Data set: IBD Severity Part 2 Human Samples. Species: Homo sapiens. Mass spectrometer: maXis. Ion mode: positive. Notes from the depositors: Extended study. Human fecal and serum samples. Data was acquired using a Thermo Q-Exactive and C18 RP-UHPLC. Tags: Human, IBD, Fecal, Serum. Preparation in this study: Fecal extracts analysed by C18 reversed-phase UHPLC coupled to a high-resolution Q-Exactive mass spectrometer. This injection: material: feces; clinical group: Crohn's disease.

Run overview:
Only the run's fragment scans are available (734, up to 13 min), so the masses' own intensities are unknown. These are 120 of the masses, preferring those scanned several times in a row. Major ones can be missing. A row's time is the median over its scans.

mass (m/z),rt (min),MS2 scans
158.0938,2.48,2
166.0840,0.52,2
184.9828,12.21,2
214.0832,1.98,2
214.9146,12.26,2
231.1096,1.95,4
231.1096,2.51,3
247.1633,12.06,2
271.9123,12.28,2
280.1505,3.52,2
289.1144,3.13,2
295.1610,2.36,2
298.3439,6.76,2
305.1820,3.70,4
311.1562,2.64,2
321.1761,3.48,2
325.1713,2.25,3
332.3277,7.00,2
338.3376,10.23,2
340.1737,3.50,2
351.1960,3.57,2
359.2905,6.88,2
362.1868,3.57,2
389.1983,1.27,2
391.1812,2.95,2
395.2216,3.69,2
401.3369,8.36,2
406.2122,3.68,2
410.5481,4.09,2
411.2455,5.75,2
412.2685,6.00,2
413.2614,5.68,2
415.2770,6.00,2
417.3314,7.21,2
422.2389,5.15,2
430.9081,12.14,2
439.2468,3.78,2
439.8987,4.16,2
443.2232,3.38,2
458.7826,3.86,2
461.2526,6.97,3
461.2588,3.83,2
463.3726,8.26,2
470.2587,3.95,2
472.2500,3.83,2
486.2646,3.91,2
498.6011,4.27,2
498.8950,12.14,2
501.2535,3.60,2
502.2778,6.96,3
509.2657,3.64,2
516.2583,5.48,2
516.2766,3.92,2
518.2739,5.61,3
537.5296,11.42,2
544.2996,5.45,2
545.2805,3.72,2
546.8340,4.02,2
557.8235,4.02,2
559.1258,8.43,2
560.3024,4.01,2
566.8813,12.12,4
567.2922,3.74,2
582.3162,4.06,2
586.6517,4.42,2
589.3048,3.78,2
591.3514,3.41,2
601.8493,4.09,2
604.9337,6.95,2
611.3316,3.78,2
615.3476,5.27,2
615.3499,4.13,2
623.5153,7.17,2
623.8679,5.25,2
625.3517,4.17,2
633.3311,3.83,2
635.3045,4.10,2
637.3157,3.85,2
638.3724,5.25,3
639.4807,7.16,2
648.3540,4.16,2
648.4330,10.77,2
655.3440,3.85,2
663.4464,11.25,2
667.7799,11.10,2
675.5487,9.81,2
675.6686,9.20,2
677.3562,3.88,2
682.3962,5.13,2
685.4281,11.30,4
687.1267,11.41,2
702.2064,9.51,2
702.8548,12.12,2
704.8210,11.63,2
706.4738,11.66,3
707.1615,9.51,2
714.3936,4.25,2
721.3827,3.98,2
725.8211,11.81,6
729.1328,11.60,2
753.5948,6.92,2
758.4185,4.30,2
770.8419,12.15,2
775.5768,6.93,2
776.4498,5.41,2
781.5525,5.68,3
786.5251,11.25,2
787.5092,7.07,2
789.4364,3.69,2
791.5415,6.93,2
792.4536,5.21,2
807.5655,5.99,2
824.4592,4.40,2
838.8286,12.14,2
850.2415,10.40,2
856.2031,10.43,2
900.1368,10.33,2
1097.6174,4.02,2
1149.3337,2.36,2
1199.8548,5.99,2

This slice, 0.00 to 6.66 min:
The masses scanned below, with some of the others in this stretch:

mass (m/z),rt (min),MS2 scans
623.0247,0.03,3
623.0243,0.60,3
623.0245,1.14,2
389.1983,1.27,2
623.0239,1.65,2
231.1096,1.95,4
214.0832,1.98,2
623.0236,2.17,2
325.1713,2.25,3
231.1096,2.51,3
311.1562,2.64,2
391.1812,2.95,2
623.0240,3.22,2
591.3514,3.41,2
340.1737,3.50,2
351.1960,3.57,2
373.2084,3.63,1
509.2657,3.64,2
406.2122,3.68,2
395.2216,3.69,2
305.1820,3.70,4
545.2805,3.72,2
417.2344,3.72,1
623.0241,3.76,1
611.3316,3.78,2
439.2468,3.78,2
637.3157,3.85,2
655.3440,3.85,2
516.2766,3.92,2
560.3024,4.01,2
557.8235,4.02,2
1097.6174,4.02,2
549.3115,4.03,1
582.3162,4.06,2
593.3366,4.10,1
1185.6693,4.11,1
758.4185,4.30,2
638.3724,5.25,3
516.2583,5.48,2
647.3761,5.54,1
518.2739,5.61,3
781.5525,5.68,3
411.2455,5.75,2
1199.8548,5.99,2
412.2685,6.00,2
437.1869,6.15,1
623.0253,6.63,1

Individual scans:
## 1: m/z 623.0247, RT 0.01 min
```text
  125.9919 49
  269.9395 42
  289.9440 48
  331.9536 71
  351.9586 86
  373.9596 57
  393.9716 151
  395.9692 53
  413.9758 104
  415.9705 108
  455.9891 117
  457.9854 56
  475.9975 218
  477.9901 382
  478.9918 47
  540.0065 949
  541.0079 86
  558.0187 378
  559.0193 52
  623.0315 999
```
Reads as inorganic or metal-containing ion. Estimated probability 0.80.

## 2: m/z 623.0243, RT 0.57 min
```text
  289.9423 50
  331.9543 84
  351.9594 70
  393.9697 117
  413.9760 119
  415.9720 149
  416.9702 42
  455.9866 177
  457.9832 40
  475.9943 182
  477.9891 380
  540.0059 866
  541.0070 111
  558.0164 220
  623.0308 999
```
Reads as inorganic or metal-containing ion. Estimated probability 0.80.

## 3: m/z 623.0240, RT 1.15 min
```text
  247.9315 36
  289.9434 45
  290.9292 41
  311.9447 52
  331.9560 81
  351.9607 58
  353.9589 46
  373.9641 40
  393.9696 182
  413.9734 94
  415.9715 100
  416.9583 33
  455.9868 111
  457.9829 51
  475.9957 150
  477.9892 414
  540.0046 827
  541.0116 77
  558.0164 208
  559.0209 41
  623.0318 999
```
Reads as inorganic or metal-containing ion. Estimated probability 0.80.

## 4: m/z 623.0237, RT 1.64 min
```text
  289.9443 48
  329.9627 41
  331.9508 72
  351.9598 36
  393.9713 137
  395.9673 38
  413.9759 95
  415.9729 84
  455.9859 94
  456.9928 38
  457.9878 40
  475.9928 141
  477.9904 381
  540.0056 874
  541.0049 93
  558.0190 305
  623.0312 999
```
Reads as inorganic or metal-containing ion. Estimated probability 0.80.

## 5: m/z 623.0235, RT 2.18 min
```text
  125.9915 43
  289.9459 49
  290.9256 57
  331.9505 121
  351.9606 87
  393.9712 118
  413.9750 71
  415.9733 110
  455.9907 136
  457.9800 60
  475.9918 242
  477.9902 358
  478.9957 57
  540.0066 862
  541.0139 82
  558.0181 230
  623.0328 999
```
Reads as inorganic or metal-containing ion. Estimated probability 0.80.

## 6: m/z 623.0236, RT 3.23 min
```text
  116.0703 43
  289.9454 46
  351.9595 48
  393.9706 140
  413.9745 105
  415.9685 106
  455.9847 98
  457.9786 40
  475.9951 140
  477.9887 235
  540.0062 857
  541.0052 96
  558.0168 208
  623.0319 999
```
Reads as inorganic or metal-containing ion. Estimated probability 0.80.

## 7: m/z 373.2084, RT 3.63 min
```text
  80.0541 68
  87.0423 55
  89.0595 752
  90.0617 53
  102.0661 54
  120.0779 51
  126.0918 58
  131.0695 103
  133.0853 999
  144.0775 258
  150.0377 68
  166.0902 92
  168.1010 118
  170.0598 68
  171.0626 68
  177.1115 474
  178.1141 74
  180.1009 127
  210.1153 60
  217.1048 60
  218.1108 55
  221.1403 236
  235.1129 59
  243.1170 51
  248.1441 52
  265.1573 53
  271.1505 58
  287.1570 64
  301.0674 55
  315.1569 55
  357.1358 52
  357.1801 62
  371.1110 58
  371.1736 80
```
Reads as magnesium adduct ion (MgC17H35NO4S+). Estimated probability 0.54.

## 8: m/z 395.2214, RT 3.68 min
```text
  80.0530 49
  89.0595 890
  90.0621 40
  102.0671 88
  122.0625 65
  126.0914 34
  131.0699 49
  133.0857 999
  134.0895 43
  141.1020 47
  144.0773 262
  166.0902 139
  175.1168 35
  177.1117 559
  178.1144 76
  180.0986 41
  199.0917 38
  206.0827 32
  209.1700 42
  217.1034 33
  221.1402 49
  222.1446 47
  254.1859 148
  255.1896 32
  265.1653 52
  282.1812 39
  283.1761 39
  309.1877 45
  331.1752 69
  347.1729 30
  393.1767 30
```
Reads as magnesium adduct ion (MgC18H33N3O5+). Estimated probability 0.52.

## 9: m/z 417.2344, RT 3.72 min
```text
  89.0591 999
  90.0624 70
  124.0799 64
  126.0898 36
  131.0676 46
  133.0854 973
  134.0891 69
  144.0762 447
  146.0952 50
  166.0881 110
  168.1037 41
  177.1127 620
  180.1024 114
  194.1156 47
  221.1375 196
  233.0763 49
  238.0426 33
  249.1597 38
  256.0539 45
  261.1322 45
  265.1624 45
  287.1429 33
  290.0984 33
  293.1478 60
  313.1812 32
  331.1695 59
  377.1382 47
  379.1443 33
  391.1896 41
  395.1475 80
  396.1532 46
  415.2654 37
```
Reads as magnesium adduct ion (MgC13H37N4O9+). Estimated probability 0.59.

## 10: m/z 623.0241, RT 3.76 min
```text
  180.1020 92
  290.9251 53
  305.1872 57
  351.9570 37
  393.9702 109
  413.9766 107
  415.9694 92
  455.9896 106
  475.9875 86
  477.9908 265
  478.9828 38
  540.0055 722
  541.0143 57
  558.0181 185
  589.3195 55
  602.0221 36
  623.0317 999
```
Reads as inorganic or metal-containing ion. Estimated probability 0.80.

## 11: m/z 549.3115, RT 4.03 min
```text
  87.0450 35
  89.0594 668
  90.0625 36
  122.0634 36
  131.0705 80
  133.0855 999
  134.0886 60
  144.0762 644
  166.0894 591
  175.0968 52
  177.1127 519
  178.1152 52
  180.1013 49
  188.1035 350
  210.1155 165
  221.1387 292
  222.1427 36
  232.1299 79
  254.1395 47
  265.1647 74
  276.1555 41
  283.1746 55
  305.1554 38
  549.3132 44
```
Likely formula C23H48O14 ([M+H]+, ion C23H49O14+). A better scan would help confirm this. Estimated probability 0.72.
Structure candidates for C23H48O14 [M+H]+, most likely first: OCCOCCOCCOCCOCCOC(CO)(CO)OCCOCCOCCOCCOCCO (13%) | none of these (87%)
Peak assignments: 89.0594 C4H9O2+ | 131.0705 C6H11O3+ | 133.0855 C6H13O3+ | 175.0968 C8H15O4+ | 221.1387 C10H21O5+ | 265.1647 C12H25O6+ | 283.1746 C12H27O7+ | 549.3132 C23H49O14+ (precursor)

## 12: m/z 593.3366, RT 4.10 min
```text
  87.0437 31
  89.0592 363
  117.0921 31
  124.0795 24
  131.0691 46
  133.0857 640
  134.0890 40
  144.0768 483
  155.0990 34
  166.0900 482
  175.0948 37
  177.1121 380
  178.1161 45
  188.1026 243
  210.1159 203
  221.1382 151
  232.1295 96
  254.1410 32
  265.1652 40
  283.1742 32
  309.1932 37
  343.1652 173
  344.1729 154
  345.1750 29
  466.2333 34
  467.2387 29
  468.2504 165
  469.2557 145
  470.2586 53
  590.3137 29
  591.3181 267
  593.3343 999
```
Likely formula C33H44N4O6 ([M+H]+, ion C33H45N4O6+). Estimated probability 0.80. Likely class: Tetrapyrroles and derivatives. A better scan would help confirm this.
Structure candidates for C33H44N4O6 [M+H]+, most likely first: CCC1=C(C)C(=O)NC1CC1=NC(=Cc2[nH]c(CC3NC(=O)C(CC)C3C)c(C)c2CCC(=O)O)C(CCC(=O)O)=C1C (in silico) (10%) | CCC=C(C)C(Cc1[nH]c(C=C2N=C(CC3NC(=O)C(C)=C3CC)C(C)=C2CCC(=O)O)c(CCC(=O)O)c1C)NC=O (3%) | none of these (87%)
Peak assignments: 87.0437 C4H7O2+ | 117.0921 C6H13O2+ | 131.0691 C6H11O3+ | 144.0768 C5H10N3O2+ | 188.1026 C7H14N3O3+ | 283.1742 C13H23N4O3+ | 344.1729 C22H22N3O+ | 467.2387 C28H35O6+ | 469.2557 C28H37O6+ | 593.3343 C33H45N4O6+ (precursor)

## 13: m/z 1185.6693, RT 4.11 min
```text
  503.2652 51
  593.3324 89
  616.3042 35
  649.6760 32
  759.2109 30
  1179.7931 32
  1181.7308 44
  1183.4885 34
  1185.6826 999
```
Appears at about the same time as scan 12, and together they fit one molecule, C33H44N4O6, as [M+H]+ there and [2M+H]+ here. The ion is then C66H89N8O12+.

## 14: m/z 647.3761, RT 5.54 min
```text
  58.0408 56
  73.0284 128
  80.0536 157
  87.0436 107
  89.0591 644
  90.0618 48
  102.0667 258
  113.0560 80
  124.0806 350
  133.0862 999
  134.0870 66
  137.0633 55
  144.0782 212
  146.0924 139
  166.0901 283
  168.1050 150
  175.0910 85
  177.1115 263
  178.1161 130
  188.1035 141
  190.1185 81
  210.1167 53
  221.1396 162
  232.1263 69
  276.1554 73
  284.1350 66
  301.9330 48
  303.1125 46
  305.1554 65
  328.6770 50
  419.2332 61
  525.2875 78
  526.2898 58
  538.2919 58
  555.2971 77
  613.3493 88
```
Best ion formula, uncertain: C34H56NaO10+. The call may need more than this one scan. Estimated probability 0.63.
Peak assignments: 73.0284 C3H5O2+ | 87.0436 C4H7O2+ | 113.0560 C4H10NaO2+ | 419.2332 C22H36NaO6+

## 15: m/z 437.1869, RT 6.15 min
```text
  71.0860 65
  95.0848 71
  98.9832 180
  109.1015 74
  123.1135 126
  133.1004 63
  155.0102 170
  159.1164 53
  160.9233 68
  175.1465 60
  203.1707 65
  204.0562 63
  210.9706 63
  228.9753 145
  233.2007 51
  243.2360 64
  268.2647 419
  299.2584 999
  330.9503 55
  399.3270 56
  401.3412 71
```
Best ion formula, uncertain: C23H26ClN6O+. The call may need more than this one scan. Much of the strong signal is not assigned to this ion.

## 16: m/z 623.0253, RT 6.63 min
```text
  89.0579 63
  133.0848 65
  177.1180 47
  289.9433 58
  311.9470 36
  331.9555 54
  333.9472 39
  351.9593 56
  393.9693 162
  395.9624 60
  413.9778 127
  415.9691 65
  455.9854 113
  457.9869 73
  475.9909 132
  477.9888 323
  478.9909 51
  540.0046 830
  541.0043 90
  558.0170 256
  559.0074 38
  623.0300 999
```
Reads as inorganic or metal-containing ion. Estimated probability 0.80.

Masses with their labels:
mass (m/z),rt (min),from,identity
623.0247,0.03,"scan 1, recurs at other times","probably an inorganic or metal-containing ion (perhaps background, or a peak's tail)"
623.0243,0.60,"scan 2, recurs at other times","probably an inorganic or metal-containing ion (perhaps background, or a peak's tail)"
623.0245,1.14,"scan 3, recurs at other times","probably an inorganic or metal-containing ion (perhaps background, or a peak's tail)"
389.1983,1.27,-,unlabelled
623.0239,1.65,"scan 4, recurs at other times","probably an inorganic or metal-containing ion (perhaps background, or a peak's tail)"
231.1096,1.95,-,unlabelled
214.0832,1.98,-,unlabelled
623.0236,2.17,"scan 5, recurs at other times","probably an inorganic or metal-containing ion (perhaps background, or a peak's tail)"
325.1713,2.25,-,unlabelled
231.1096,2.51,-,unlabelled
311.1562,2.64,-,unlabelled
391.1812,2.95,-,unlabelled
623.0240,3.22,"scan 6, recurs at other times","probably an inorganic or metal-containing ion (perhaps background, or a peak's tail)"
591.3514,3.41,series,"likely a PEG-type polymer or detergent, one of a series with steps of C2H4O"
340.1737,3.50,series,"likely a PEG-type polymer or detergent, one of a series with steps of C2H4O"
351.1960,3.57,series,"likely a PEG-type polymer or detergent, one of a series with steps of C2H4O"
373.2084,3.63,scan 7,"probably a magnesium adduct ion, in a PEG-type series, so probably a contaminant"
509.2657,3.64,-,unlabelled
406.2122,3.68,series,"likely a PEG-type polymer or detergent, one of a series with steps of C2H4O"
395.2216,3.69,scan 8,"probably a magnesium adduct ion, in a PEG-type series, so probably a contaminant"
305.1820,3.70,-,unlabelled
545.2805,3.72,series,"likely a PEG-type polymer or detergent, one of a series with steps of C2H4O"
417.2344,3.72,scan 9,"probably a magnesium adduct ion, in a PEG-type series, so probably a contaminant"
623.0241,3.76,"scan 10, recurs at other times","probably an inorganic or metal-containing ion (perhaps background, or a peak's tail)"
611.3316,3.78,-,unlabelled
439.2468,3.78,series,"likely a PEG-type polymer or detergent, one of a series with steps of C2H4O"
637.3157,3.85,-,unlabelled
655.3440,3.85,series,"likely a PEG-type polymer or detergent, one of a series with steps of C2H4O"
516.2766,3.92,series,"likely a PEG-type polymer or detergent, one of a series with steps of C2H4O"
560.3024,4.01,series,"likely a PEG-type polymer or detergent, one of a series with steps of C2H4O"
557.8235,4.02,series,"likely a PEG-type polymer or detergent, one of a series with steps of C2H4O"
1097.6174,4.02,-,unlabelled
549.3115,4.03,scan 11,"probably C23H48O14 [M+H]+, in a PEG-type series, so probably a contaminant"
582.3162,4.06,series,"likely a PEG-type polymer or detergent, one of a series with steps of C2H4O"
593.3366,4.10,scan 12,probably C33H44N4O6 [M+H]+
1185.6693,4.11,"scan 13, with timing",probably [2M+H]+ of the molecule that gives 593.3366 (C33H44N4O6)
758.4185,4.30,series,"likely a PEG-type polymer or detergent, one of a series with steps of C2H4O"
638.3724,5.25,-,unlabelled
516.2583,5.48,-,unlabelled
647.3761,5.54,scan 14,tentatively C34H56NaO10+
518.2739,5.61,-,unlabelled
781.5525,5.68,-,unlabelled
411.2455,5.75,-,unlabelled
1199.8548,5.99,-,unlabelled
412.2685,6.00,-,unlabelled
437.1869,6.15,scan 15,tentatively C23H26ClN6O+ (the spectrum may be mixed)
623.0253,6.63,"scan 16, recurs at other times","probably an inorganic or metal-containing ion (perhaps background, or a peak's tail)"

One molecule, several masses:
- At 4.10 min, 2 masses probably come from one molecule, C33H44N4O6: 593.3366 [M+H]+ and 1185.6693 [2M+H]+.